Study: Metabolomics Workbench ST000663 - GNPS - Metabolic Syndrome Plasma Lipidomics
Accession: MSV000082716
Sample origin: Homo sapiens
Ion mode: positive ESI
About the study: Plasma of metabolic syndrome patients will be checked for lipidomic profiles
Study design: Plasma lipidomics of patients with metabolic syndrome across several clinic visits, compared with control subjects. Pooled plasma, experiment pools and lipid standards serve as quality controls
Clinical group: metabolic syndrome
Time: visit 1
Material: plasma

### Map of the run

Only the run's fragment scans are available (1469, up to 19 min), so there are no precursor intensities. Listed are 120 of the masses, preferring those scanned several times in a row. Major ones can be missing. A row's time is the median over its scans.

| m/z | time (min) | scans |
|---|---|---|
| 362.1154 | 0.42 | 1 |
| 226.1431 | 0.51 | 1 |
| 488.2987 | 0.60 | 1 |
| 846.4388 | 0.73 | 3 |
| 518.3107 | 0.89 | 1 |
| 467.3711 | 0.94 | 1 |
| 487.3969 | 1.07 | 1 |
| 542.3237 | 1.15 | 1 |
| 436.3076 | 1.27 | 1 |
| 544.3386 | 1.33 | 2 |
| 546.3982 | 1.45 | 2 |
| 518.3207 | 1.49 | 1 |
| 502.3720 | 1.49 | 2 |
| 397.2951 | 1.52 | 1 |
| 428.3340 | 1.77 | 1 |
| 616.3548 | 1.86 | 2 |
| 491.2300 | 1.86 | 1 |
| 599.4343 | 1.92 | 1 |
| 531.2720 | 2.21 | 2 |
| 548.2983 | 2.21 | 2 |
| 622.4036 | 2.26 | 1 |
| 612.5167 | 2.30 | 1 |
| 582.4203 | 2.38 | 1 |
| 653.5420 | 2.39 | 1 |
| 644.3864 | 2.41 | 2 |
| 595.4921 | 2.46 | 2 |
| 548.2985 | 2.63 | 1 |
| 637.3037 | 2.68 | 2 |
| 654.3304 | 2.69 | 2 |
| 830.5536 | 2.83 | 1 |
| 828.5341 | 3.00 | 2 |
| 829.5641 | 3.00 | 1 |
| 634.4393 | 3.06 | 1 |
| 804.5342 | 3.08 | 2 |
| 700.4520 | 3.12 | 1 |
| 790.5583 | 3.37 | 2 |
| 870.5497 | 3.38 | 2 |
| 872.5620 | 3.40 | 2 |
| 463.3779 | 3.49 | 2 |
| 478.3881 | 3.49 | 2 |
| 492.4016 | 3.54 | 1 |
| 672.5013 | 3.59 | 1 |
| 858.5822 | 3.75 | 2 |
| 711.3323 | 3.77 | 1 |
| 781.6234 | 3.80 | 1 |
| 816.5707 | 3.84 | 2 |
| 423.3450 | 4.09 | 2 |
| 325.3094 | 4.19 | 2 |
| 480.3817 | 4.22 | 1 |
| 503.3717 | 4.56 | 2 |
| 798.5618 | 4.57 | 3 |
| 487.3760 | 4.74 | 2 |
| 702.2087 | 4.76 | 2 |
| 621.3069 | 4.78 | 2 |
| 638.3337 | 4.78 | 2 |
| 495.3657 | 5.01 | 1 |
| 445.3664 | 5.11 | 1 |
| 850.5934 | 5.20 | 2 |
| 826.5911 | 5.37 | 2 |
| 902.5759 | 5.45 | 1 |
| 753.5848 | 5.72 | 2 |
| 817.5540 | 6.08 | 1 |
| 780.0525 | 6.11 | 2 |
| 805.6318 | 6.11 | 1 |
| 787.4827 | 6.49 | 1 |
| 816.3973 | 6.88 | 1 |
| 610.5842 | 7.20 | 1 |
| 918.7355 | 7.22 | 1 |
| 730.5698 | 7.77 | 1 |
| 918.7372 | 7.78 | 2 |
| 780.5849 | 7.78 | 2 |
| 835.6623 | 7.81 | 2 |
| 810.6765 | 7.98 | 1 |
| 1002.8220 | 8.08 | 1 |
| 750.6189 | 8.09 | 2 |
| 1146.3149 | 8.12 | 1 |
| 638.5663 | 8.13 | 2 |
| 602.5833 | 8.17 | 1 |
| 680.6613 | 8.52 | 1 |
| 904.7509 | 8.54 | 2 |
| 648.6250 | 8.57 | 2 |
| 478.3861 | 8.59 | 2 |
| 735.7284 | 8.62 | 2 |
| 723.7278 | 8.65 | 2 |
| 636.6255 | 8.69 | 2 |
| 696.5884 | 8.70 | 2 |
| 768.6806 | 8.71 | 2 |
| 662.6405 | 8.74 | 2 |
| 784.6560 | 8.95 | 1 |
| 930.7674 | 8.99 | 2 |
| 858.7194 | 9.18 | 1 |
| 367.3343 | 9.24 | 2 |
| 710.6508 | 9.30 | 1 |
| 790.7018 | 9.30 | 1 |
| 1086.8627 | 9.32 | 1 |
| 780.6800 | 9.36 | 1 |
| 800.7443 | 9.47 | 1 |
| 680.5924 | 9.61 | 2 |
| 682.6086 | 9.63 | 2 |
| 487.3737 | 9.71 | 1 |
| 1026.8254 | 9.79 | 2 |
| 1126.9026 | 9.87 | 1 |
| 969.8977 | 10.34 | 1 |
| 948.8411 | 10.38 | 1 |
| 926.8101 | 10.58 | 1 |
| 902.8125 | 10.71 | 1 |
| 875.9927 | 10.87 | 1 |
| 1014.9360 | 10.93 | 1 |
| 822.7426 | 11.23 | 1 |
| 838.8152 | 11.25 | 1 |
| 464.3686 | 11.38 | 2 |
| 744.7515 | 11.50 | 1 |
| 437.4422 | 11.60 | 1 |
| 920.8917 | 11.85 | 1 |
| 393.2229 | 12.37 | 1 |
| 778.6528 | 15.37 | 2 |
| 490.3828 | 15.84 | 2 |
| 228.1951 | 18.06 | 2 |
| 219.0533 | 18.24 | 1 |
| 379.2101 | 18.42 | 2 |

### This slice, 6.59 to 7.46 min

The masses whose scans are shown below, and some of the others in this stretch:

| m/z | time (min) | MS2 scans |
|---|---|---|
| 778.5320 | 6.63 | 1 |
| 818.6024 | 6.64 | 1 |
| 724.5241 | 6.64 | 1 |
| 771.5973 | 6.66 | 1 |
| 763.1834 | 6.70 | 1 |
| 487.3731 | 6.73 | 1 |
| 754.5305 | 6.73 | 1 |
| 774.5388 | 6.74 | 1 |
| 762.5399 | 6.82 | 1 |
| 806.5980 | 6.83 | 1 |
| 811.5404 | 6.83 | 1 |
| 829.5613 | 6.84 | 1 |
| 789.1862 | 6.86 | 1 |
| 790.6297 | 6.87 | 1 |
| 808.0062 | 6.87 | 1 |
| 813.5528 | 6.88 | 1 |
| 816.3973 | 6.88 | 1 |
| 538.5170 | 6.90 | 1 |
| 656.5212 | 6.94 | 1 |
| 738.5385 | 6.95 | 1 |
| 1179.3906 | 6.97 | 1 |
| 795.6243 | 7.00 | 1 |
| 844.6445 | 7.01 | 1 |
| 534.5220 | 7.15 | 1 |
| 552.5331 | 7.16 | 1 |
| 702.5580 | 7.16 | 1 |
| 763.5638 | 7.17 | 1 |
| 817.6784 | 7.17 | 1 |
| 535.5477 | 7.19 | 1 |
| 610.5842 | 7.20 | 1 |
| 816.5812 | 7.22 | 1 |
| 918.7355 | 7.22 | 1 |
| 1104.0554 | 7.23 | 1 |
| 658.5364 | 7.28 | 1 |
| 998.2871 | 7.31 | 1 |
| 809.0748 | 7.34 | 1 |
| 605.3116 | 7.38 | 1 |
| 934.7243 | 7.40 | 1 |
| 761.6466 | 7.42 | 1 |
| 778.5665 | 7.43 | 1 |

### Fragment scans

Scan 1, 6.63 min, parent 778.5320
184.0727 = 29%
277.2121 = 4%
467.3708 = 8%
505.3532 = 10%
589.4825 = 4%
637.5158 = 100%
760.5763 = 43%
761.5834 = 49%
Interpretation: Ion formula C44H77NO8P+; adduct and structure open.

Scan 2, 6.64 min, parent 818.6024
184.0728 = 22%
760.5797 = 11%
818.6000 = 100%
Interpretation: Likely formula C48H84NO7P ([M+H]+, ion C48H85NO7P+). Confidence 0.80.
Peaks:
  184.0728 = C5H15NO4P+
  760.5797 = C46H81O6P+•
  818.6000 = C48H85NO7P+ (precursor)

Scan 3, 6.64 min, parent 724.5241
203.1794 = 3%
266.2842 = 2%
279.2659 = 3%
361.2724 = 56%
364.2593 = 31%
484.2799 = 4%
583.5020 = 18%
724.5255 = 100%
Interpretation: A weak lead: PE O-36:5, C41H74NO7P, [M+H]+. Confidence 0.59.
Peaks:
  203.1794 = C15H23+
  266.2842 = C18H36N+
  279.2659 = C19H35O+
  361.2724 = C23H37O3+
  364.2593 = C18H39NO4P+
  484.2799 = C25H43NO6P+
  724.5255 = C41H75NO7P+ (precursor)

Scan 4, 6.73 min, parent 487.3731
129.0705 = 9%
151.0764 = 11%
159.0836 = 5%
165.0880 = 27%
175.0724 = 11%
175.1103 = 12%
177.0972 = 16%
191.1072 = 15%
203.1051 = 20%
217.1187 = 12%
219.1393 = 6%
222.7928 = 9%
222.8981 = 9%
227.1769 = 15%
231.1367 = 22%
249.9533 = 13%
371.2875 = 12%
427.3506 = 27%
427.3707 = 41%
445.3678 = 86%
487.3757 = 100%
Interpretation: Best ion formula, uncertain: C31H51O4+. This scan alone may not settle the call.

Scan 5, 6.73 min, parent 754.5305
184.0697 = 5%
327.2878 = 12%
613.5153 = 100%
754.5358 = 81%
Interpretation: Ion formula C42H77NO8P+; adduct and structure open. Confidence 1.00.
Peaks:
  327.2878 = C20H39O3+
  613.5153 = C40H69O4+
  754.5358 = C42H77NO8P+ (precursor)

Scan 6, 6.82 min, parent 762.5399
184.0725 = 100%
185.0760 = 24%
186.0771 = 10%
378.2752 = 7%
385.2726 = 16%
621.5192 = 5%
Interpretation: Best ion formula, uncertain: C44H77NO7P+. Confidence 0.78. Class: Glycerophospholipids.
Peaks:
  184.0725 = C5H15NO4P+
  378.2752 = C19H41NO4P+

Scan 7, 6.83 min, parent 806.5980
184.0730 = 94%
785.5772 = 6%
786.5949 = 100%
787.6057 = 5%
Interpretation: Level 4: C47H85NO7P+.
Peaks:
  184.0730 = C5H15NO4P+

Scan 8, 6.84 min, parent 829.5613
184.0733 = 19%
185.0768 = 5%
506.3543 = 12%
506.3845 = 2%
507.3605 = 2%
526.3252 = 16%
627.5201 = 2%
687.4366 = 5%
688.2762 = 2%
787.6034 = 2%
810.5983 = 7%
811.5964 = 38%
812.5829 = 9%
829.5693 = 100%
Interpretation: Best ion formula, uncertain: C44H82N2O10P+. This scan alone may not settle the call.

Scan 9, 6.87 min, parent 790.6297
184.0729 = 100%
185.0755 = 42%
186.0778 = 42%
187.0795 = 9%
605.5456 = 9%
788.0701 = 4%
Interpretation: PC 36:0, C44H88NO8P, [M+H]+; phosphatidylcholine by its class-specific fragments.
Peaks:
  184.0729 = C5H15NO4P+
  605.5456 = C39H73O4+

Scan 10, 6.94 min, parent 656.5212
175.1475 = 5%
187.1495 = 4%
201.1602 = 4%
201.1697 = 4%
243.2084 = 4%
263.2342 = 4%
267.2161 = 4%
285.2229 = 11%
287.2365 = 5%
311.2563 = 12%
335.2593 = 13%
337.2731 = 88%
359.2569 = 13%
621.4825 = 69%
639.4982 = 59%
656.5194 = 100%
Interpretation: The fragments point to diacylglycerol: DG 18:2_20:5, C41H66O5, [M+NH4]+.
Peaks:
  175.1475 = C13H19+
  243.2084 = C18H27+
  285.2229 = C20H29O+
  287.2365 = C20H31O+
  311.2563 = C19H35O3+
  335.2593 = C21H35O3+
  337.2731 = C21H37O3+
  359.2569 = C23H35O3+
  621.4825 = C41H65O4+
  639.4982 = C41H67O5+
  656.5194 = C41H70NO5+ (precursor)

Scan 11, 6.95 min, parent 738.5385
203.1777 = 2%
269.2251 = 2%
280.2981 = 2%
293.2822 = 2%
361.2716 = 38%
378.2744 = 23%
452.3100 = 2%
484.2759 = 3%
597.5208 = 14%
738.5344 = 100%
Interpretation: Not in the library, but it fragments like PE O-36:5 offset by +14.0157 = +CH2. 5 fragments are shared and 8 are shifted. So [M+H]+ of C42H76NO7P. Probably one more CH2 (methylated form or homolog); the site is not known. Treat the relationship as a lead only.
Peaks:
  203.1777 = C15H23+
  269.2251 = C20H29+
  280.2981 = C19H38N+
  293.2822 = C20H37O+
  361.2716 = C23H37O3+
  378.2744 = C19H41NO4P+
  452.3100 = C22H47NO6P+
  597.5208 = C40H69O3+
  738.5344 = C42H77NO7P+ (precursor)

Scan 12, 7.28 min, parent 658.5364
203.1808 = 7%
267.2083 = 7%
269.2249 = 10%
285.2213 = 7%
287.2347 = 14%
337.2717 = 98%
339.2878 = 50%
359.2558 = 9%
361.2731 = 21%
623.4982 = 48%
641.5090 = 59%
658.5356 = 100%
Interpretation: [M+NH4]+ of DG 38:6, C41H68O5 (rule-based lipid annotation).
Peaks:
  267.2083 = C20H27+
  269.2249 = C20H29+
  285.2213 = C20H29O+
  287.2347 = C20H31O+
  337.2717 = C21H37O3+
  339.2878 = C21H39O3+
  359.2558 = C23H35O3+
  361.2731 = C23H37O3+
  623.4982 = C41H67O4+
  641.5090 = C41H69O5+
  658.5356 = C41H72NO5+ (precursor)

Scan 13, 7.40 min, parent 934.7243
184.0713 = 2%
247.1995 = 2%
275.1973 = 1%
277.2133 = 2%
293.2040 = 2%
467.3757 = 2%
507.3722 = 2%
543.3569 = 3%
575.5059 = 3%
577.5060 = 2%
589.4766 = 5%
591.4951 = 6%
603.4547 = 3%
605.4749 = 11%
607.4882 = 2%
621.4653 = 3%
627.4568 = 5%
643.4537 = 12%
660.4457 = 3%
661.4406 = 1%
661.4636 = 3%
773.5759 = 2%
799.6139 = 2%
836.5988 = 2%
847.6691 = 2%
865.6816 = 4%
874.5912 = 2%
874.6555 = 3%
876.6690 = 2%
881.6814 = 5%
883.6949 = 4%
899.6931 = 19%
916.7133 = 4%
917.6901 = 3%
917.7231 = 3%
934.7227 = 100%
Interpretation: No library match. No confident formula. Neutral losses: H2O to 916.7133, H2O + NH3 to 899.6931.

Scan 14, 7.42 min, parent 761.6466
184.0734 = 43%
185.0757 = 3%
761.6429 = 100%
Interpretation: Lipid: SM 38:0;O2 (C43H89N2O6P, [M+H]+). Only the total of carbons and double bonds is known.
Peaks:
  184.0734 = C5H15NO4P+
  761.6429 = C43H90N2O6P+ (precursor)

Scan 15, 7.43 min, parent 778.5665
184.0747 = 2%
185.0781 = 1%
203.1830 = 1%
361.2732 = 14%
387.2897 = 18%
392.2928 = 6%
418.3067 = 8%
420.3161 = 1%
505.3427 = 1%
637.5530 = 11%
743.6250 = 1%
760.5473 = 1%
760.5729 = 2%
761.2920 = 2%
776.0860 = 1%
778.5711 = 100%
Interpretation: Ion formula C45H81NO7P+; adduct and structure open. Confidence 1.00. Class: Glycerophospholipids.
Peaks:
  184.0747 = C12H10NO+
  361.2732 = C23H37O3+
  387.2897 = C25H39O3+
  505.3427 = C30H50O4P+
  778.5711 = C45H81NO7P+ (precursor)

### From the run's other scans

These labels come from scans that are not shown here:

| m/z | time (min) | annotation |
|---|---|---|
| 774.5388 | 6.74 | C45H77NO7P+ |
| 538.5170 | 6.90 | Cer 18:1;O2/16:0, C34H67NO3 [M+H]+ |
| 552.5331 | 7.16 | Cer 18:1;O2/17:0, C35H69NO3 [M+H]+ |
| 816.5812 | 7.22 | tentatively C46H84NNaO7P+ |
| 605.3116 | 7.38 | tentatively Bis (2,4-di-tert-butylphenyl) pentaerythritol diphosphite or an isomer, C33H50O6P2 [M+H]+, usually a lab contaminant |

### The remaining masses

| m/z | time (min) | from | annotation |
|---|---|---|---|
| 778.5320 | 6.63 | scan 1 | probably C44H77NO8P+ |
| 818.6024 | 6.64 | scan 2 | probably C48H84NO7P [M+H]+ |
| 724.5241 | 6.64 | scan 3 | tentatively PE O-36:5, C41H74NO7P [M+H]+ |
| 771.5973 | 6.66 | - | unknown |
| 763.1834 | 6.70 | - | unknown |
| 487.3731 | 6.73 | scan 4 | tentatively C31H51O4+ |
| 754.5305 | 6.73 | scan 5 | C42H77NO8P+ |
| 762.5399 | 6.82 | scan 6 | tentatively C44H77NO7P+ |
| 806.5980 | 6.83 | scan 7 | C47H85NO7P+ |
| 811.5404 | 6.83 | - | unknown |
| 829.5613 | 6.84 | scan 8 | tentatively C44H82N2O10P+ |
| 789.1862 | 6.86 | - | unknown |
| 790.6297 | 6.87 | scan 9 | PC 36:0, C44H88NO8P [M+H]+ |
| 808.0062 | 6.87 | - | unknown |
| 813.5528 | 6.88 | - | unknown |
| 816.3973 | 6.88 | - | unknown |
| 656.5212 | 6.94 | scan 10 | DG 18:2_20:5, C41H66O5 [M+NH4]+ |
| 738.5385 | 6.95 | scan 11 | probably C42H76NO7P [M+H]+ |
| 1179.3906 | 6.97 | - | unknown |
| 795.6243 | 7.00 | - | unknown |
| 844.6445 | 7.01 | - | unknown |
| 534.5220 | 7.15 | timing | probably [M+H-H2O]+ of the molecule that gives 552.5331 (Cer 18:1;O2/17:0) |
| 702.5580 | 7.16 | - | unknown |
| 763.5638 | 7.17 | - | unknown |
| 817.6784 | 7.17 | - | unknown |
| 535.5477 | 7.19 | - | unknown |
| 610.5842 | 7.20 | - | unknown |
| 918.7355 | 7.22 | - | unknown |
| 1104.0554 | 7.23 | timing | probably [2M+H]+ of the molecule that gives 552.5331 (Cer 18:1;O2/17:0) |
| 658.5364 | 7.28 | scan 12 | DG 38:6, C41H68O5 [M+NH4]+ |
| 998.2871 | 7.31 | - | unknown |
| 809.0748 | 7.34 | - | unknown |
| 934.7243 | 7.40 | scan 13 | unknown |
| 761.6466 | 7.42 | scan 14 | SM 38:0;O2, C43H89N2O6P [M+H]+ |
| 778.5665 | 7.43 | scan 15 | C45H81NO7P+ |

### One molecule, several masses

- At 7.16 min, 3 masses probably come from one molecule, Cer 18:1;O2/17:0 (C35H69NO3): 552.5331 [M+H]+, 534.5220 [M+H-H2O]+ and 1104.0554 [2M+H]+.